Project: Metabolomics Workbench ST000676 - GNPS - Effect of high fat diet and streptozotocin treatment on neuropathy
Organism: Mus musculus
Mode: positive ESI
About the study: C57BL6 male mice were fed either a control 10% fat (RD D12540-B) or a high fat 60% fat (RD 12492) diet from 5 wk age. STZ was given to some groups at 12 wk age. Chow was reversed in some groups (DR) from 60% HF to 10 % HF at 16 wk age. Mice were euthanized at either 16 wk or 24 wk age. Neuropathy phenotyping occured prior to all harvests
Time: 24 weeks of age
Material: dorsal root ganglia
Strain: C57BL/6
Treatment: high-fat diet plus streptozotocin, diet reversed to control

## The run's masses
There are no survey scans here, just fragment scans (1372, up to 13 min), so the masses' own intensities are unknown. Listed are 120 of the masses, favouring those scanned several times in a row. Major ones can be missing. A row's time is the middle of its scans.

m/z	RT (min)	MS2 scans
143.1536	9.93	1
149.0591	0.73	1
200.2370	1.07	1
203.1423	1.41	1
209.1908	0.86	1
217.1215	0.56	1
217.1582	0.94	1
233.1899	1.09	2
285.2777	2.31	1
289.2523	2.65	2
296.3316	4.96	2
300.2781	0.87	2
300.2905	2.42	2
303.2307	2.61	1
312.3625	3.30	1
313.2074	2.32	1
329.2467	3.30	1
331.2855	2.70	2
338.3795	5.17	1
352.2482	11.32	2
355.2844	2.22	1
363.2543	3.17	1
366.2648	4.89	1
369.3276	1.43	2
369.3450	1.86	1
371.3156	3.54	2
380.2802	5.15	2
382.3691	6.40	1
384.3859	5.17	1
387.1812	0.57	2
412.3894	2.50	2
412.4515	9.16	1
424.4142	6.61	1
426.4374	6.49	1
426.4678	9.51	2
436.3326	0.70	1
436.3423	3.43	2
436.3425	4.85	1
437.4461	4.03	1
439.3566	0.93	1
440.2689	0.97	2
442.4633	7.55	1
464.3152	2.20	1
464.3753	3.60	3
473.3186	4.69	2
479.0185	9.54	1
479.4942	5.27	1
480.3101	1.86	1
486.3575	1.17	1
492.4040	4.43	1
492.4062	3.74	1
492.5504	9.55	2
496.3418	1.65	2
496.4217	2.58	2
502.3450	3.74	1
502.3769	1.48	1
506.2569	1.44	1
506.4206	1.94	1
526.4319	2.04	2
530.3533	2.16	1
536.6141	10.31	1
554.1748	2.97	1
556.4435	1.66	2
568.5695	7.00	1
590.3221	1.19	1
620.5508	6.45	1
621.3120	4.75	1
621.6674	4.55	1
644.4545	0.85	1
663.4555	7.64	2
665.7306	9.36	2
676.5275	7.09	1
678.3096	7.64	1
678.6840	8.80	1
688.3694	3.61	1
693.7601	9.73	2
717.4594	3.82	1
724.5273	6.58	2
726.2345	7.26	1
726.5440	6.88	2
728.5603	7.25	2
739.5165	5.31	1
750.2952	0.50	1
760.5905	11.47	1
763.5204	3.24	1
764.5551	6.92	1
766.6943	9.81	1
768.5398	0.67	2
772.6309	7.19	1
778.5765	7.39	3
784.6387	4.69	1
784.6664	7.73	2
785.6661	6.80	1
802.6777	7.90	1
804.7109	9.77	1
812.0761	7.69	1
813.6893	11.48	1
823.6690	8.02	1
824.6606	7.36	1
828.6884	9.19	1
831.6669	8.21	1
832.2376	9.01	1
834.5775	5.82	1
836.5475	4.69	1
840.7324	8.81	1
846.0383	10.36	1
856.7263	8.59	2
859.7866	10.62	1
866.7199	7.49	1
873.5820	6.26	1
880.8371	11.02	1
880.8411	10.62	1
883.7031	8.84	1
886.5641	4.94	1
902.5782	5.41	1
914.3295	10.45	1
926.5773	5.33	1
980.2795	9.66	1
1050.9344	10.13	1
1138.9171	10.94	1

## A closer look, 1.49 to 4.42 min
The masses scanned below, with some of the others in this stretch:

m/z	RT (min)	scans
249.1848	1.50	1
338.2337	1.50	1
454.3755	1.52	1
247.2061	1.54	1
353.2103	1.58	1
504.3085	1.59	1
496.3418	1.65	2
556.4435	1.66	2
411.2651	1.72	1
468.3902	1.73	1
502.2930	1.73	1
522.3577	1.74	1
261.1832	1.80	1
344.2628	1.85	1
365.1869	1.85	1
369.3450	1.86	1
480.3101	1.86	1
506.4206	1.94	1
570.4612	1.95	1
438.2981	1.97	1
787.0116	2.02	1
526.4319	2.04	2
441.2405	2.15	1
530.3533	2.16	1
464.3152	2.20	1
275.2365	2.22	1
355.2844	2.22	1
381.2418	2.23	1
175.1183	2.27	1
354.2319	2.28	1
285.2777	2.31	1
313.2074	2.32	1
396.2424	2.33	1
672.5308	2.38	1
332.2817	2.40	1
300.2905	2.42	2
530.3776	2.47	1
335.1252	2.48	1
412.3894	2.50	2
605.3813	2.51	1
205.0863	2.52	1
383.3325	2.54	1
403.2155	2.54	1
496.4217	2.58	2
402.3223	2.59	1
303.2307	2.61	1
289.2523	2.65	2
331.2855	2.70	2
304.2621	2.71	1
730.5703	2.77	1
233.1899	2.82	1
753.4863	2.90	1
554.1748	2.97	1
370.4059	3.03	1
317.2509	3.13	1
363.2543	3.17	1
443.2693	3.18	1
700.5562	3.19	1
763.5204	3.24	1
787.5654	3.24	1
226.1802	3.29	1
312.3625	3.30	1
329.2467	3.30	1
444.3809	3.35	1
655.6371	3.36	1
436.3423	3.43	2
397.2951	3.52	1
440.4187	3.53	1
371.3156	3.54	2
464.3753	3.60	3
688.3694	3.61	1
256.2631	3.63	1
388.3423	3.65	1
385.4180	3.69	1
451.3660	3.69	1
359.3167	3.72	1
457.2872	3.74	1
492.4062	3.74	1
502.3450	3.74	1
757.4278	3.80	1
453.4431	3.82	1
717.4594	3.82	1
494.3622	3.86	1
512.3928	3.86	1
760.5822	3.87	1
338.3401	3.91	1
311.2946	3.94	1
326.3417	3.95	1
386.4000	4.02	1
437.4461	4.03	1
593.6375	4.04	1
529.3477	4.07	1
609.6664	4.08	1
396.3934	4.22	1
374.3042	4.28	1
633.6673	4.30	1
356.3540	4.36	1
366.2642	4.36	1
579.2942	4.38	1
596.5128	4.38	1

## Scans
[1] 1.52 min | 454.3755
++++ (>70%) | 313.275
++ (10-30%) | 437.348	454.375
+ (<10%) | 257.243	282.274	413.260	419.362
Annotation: Best ion formula, uncertain: C23H52NO7+. This scan alone may not settle the call. Some main peaks are unassigned, so the spectrum may be mixed.

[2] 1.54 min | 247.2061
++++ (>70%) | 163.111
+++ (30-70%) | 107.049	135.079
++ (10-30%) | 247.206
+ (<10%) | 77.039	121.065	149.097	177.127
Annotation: Best ion formula, uncertain: C17H27O+. (p = 0.64).
Assigned peaks: 247.206: C17H27O+ precursor; 177.127: C12H17O+ (loss of C5H10); 163.111: C11H15O+ (loss of C6H12); 135.079: C9H11O+; 107.049: C7H7O+

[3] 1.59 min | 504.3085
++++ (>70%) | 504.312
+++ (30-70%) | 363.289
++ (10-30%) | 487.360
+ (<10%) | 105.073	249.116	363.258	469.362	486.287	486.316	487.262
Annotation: Level 3: LPE 20:3 | C25H46NO7P | [M+H]+. Double-bond position and branching are not determined.
Assigned peaks: 504.312: C25H47NO7P+ precursor; 363.289: C23H39O3+

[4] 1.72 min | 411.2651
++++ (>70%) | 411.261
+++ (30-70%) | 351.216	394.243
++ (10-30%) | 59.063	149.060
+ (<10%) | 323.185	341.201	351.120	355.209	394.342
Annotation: Best ion formula, uncertain: C25H35N2O3+.

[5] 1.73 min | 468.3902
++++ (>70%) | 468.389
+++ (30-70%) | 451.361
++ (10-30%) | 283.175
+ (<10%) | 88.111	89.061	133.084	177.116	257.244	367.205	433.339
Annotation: Likely formula C24H50O7 ([M+NH4]+, ion C24H54NO7+). (p = 0.96).
Assigned peaks: 468.389: C24H54NO7+ precursor; 451.361: C24H51O7+ (loss of NH3); 283.175: C12H27O7+
Candidates for C24H50O7 [M+NH4]+, with the chance of each: Hexaethylene glycol monododecyl ether, CCCCCCCCCCCCOCCOCCOCCOCCOCCOCCO 45%; CCCCCCCCCCC(C)OCCOCCOCCOCCOCCOCCO (in silico) 4%; CCCCCCCC(CCCC)OCCOCCOCCOCCOCCOCCO 3%; not listed 48%

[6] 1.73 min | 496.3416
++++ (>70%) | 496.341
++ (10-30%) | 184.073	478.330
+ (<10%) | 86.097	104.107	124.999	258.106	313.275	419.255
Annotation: Level 3: LPC 16:0 | C24H50NO7P | [M+H]+.
Assigned peaks: 496.341: C24H51NO7P+ precursor; 478.330: C24H49NO6P+ (loss of H2O); 184.073: C5H15NO4P+; 124.999: C2H6O4P+; 104.107: C5H14NO+; 86.097: C5H12N+

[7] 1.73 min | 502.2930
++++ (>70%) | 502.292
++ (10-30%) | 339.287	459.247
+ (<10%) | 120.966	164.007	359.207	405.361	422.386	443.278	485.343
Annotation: Likely formula C23H46NO7P ([M+Na]+, ion C23H46NNaO7P+). (p = 0.99). Class: Glycerophospholipids.
Assigned peaks: 502.292: C23H46NNaO7P+ precursor; 459.247: C21H41NaO7P+ (loss of C2H5N); 164.007: C2H8NNaO4P+

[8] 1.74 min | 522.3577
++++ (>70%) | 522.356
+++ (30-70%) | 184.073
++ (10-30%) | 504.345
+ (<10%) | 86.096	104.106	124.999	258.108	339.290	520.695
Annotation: LPC 18:1, C26H52NO7P, [M+H]+; lysophosphatidylcholine by its class-specific fragments.
Assigned peaks: 522.356: C26H53NO7P+ precursor; 504.345: C26H51NO6P+ (loss of H2O); 184.073: C5H15NO4P+; 124.999: C2H6O4P+; 104.106: C5H14NO+

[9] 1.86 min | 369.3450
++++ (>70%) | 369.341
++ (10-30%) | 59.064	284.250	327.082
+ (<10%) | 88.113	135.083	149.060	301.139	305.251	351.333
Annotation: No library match. No formula scored well. Precursor loses H2O to 351.333. Fragments with one fitting formula: 88.113 C5H14N+.

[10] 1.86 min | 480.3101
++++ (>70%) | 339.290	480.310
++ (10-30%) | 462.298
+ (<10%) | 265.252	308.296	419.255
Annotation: Lipid: LPE 18:1 (C23H46NO7P, [M+H]+). Double-bond position and branching are not determined.
Assigned peaks: 480.310: C23H47NO7P+ precursor; 462.298: C23H45NO6P+ (loss of H2O); 419.255: C21H40O6P+ (loss of C2H7NO); 339.290: C21H39O3+; 308.296: C20H38NO+

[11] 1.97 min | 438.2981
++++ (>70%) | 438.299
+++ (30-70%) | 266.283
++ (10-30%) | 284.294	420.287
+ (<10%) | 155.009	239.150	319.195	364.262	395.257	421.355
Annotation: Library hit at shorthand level: LPE O-16:1 | C21H44NO6P | [M+H]+. (ether lysophosphatidylethanolamine).
Assigned peaks: 438.299: C21H45NO6P+ precursor; 420.287: C21H43NO5P+ (loss of H2O); 364.262: C18H39NO4P+ (loss of C3H6O2); 284.294: C18H38NO+; 266.283: C18H36N+; 155.009: C3H8O5P+

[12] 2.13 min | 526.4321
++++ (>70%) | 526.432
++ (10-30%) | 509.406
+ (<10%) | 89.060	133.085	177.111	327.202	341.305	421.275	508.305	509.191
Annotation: Likely formula C27H56O8 ([M+NH4]+, ion C27H60NO8+). (p = 0.94). Class: Organooxygen compounds.
Assigned peaks: 526.432: C27H60NO8+ precursor; 509.406: C27H57O8+ (loss of NH3); 327.202: C14H31O8+
Candidates for C27H56O8 [M+NH4]+, with the chance of each: CCCCCCCCCCCCCOCCOCCOCCOCCOCCOCCOCCO 38%; CC(C)CCCCCCCCCCOCCOCCOCCOCCOCCOCCOCCO 9%; not listed 53%

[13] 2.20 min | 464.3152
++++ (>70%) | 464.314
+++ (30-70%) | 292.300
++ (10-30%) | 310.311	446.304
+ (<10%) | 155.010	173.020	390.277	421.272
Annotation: [M+H]+ of LPE O-18:2, C23H46NO6P. (p = 0.94).
Assigned peaks: 464.314: C23H47NO6P+ precursor; 446.304: C23H45NO5P+ (loss of H2O); 390.277: C20H41NO4P+ (loss of C3H6O2); 310.311: C20H40NO+; 292.300: C20H38N+

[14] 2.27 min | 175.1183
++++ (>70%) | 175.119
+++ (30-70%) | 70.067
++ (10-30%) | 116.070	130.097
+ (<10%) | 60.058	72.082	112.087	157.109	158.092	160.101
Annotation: Level 2: Arginine | C6H14N4O2 | [M+H]+ | N=C(N)NCCCC(N)C(=O)O.
Assigned peaks: 175.119: C6H15N4O2+ precursor; 158.092: C6H12N3O2+ (loss of NH3); 157.109: C6H13N4O+ (loss of H2O); 130.097: C5H12N3O+ (loss of CH3NO); 116.070: C5H10NO2+ (piece *CCCC(N)C(=O)O); 112.087: C5H10N3+ (loss of CH5NO2)

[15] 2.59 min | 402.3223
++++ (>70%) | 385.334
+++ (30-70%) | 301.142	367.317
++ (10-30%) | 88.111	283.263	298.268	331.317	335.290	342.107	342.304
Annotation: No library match. No formula scored well. Fragments with one fitting formula: 88.111 C5H14N+.

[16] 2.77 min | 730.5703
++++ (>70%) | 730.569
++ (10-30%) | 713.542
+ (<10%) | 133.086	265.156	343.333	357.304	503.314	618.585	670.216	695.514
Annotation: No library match. No formula scored well. Precursor loses NH3 to 713.542. Fragments with one fitting formula: 133.086 C6H13O3+. Often a marker: 133.086 (polyethylene glycol unit); isomers are possible.

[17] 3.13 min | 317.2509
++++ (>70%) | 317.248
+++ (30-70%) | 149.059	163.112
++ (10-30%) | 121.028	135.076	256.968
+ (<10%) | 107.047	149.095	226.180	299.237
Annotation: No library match. No formula scored well.

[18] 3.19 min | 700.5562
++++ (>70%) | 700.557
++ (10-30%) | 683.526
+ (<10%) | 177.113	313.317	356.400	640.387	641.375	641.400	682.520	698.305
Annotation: Best ion formula, uncertain: C36H78NO11+. This scan alone may not settle the call.

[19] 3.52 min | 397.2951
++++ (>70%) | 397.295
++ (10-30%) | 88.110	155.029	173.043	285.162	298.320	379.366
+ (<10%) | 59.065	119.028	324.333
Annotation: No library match. No formula scored well.

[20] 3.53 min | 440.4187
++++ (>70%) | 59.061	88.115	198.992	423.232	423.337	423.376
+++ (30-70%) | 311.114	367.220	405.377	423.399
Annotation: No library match. No formula scored well.

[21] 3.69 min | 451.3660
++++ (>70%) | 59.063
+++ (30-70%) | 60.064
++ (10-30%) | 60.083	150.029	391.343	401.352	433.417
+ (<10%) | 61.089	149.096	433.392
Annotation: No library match. No formula scored well. Precursor loses C2H4O2 to 391.343. Fragments with one fitting formula: 150.029 C6H4N3O2+.

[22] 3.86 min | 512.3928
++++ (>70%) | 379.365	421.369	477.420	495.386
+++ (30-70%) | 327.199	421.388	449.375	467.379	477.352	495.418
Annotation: Best ion formula, uncertain: C29H54NO6+. This scan alone may not settle the call.

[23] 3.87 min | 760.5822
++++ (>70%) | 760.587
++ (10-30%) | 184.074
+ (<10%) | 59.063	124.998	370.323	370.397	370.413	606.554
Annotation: Likely formula C42H82NO8P ([M+H]+, ion C42H83NO8P+). (p = 0.86). Class: Glycerophospholipids.
Assigned peaks: 760.587: C42H83NO8P+ precursor; 606.554: C35H77NO4P+; 184.074: C5H15NO4P+

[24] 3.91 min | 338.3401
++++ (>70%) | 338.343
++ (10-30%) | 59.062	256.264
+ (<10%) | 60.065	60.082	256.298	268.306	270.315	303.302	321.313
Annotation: The ion is C22H44NO+. This scan alone may not settle the call.

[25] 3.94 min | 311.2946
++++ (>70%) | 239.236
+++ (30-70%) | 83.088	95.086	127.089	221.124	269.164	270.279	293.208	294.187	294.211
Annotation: The ion is C20H39O2+.

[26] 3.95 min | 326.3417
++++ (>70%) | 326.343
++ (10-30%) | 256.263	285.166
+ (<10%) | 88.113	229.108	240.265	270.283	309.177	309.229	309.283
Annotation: Best ion formula, uncertain: C21H44NO+. This scan alone may not settle the call.

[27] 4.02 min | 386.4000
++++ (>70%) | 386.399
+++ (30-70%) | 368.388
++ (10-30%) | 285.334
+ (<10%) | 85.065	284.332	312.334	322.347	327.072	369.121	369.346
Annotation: Likely formula C24H51NO2 ([M+H]+, ion C24H52NO2+). (p = 0.78).
Assigned peaks: 386.399: C24H52NO2+ precursor; 368.388: C24H50NO+ (loss of H2O); 284.332: C19H42N+

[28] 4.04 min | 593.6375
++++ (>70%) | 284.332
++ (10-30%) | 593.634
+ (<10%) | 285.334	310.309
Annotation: Best ion formula, uncertain: C39H81N2O+. This scan alone may not settle the call. (p = 0.82).
Assigned peaks: 593.634: C39H81N2O+ precursor; 284.332: C19H42N+

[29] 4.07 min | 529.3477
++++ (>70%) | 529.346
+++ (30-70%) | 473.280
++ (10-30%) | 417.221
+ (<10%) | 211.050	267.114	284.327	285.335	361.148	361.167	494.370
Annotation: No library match. Ranked ion formulas (unconfirmed): C31H49N2O3S+ 0.18.

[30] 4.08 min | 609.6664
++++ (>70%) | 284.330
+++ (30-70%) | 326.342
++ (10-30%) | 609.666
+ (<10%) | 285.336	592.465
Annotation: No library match. Ranked ion formulas (unconfirmed): C40H85N2O+ 0.37.

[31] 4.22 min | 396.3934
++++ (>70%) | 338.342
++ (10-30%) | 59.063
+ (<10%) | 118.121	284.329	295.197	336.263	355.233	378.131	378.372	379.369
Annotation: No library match. Ranked ion formulas (unconfirmed): C24H50N3O+ 0.46.

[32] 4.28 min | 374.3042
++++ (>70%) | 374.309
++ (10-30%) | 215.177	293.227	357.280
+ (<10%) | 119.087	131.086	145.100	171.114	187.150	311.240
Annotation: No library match. No formula scored well. Fragments with one fitting formula: 131.086 C10H11+.

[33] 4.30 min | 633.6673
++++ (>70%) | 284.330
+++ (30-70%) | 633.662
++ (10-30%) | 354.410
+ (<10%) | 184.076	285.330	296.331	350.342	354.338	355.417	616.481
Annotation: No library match. Ranked ion formulas (unconfirmed): C42H85N2O+ 0.63. Top candidate: [M+H]+ of C42H84N2O. Under C42H85N2O+: assigned ions: 354.410 C24H52N+, 350.342 C23H44NO+, 284.330 C19H42N+.

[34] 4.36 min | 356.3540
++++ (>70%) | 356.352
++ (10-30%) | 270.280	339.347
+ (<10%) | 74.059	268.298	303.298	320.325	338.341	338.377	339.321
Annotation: Best ion formula, uncertain: C22H46NO2+. (p = 0.53).
Assigned peaks: 356.352: C22H46NO2+ precursor; 338.341: C22H44NO+ (loss of H2O); 270.280: C17H36NO+ (loss of C5H10O); 268.298: C18H38N+ (loss of C4H8O2)
Candidates for C22H45NO2 [M+H]+, with the chance of each: 3-hydroxyheptadecanoyl amylamine, CCCCCCCCCCCCCCC(O)CC(=O)NCCCCC 9%; 6-(hexadecylamino)hexanoic acid, CCCCCCCCCCCCCCCCNCCCCCC(=O)O 5%; 2-(hexadecylamino)-4-methylpentanoic acid, CCCCCCCCCCCCCCCCNC(CC(C)C)C(=O)O 4%; not listed 82%

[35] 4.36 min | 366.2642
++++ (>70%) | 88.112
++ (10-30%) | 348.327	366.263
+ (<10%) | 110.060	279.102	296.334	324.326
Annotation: Best ion formula, uncertain: C21H36NO4+. (p = 0.85).
Assigned peaks: 366.263: C21H36NO4+ precursor; 88.112: C5H14N+

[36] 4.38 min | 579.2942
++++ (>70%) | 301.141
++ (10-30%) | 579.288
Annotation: Best ion formula, uncertain: C32H44NaO8+. This scan alone may not settle the call. (p = 0.89)

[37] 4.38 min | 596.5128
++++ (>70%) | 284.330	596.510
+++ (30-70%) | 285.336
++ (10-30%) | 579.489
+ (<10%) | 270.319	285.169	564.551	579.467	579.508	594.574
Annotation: Best ion formula, uncertain: C32H70NO8+. This scan alone may not settle the call. (p = 0.74).
Assigned peaks: 596.510: C32H70NO8+ precursor; 285.169: C15H25O5+; 284.330: C19H42N+

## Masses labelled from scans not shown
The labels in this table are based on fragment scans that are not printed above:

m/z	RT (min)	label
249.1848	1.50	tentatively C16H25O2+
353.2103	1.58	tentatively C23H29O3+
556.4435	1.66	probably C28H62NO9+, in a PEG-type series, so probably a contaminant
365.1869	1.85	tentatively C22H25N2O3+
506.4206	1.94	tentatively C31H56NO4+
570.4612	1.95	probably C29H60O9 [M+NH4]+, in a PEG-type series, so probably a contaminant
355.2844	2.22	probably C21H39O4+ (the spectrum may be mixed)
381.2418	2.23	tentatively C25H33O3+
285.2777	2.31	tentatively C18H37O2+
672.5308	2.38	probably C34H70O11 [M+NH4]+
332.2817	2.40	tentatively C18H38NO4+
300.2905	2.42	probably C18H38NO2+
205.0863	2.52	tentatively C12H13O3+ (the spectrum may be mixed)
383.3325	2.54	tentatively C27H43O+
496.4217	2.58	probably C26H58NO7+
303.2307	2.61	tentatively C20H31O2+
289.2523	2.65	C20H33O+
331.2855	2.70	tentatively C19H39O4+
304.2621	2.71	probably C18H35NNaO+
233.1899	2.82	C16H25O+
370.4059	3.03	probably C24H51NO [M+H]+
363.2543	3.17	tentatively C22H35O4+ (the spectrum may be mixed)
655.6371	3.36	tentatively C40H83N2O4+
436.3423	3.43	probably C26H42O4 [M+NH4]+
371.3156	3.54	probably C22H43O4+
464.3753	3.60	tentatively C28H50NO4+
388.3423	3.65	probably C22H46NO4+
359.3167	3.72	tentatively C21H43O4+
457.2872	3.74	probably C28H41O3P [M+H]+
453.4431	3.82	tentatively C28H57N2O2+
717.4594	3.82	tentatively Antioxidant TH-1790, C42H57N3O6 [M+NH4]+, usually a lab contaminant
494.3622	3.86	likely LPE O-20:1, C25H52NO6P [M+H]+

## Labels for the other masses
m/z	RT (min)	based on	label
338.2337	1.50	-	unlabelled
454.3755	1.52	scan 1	tentatively C23H52NO7+ (the spectrum may be mixed)
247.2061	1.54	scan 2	tentatively C17H27O+
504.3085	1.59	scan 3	LPE 20:3, C25H46NO7P [M+H]+
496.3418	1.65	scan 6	LPC 16:0, C24H50NO7P [M+H]+
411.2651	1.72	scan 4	tentatively C25H35N2O3+
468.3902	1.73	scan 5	probably C24H50O7 [M+NH4]+, in a PEG-type series, so probably a contaminant
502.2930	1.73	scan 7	probably C23H46NO7P [M+Na]+
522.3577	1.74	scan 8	LPC 18:1, C26H52NO7P [M+H]+
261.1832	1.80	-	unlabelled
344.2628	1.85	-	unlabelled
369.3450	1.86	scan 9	unlabelled
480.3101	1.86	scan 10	LPE 18:1, C23H46NO7P [M+H]+
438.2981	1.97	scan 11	putatively LPE O-16:1, C21H44NO6P [M+H]+
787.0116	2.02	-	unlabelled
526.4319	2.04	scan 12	probably C27H56O8 [M+NH4]+, in a PEG-type series, so probably a contaminant
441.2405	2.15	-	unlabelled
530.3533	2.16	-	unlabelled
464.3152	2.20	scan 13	LPE O-18:2, C23H46NO6P [M+H]+
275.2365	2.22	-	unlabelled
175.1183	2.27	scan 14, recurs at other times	putatively Arginine, C6H14N4O2 [M+H]+ (perhaps background, or a peak's tail)
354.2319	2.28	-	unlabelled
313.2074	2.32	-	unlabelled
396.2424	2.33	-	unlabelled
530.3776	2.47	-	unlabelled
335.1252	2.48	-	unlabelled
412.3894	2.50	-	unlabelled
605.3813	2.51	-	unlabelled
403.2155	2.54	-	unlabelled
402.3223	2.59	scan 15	unlabelled
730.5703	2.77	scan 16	unlabelled
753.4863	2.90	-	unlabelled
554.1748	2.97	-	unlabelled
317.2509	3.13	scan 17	unlabelled
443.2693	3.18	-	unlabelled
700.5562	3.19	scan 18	tentatively C36H78NO11+
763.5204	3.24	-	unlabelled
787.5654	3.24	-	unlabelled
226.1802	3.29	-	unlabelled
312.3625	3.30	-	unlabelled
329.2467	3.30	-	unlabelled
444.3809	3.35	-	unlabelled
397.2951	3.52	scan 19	unlabelled
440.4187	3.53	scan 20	unlabelled
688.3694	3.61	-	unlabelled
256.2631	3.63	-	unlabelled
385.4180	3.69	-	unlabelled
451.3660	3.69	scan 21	unlabelled
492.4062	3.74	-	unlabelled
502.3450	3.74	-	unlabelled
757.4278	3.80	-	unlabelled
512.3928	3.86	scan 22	tentatively C29H54NO6+
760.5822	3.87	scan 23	probably C42H82NO8P [M+H]+
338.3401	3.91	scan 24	probably C22H44NO+
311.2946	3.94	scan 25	probably C20H39O2+
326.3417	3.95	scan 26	tentatively C21H44NO+
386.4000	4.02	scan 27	probably C24H51NO2 [M+H]+
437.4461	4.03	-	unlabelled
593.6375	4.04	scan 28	tentatively C39H81N2O+
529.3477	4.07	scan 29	unlabelled
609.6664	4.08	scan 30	unlabelled
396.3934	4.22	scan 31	unlabelled
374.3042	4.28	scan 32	unlabelled
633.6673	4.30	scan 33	unlabelled
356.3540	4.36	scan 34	tentatively C22H46NO2+
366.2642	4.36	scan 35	tentatively C21H36NO4+
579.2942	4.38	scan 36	tentatively C32H44NaO8+
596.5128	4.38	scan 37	tentatively C32H70NO8+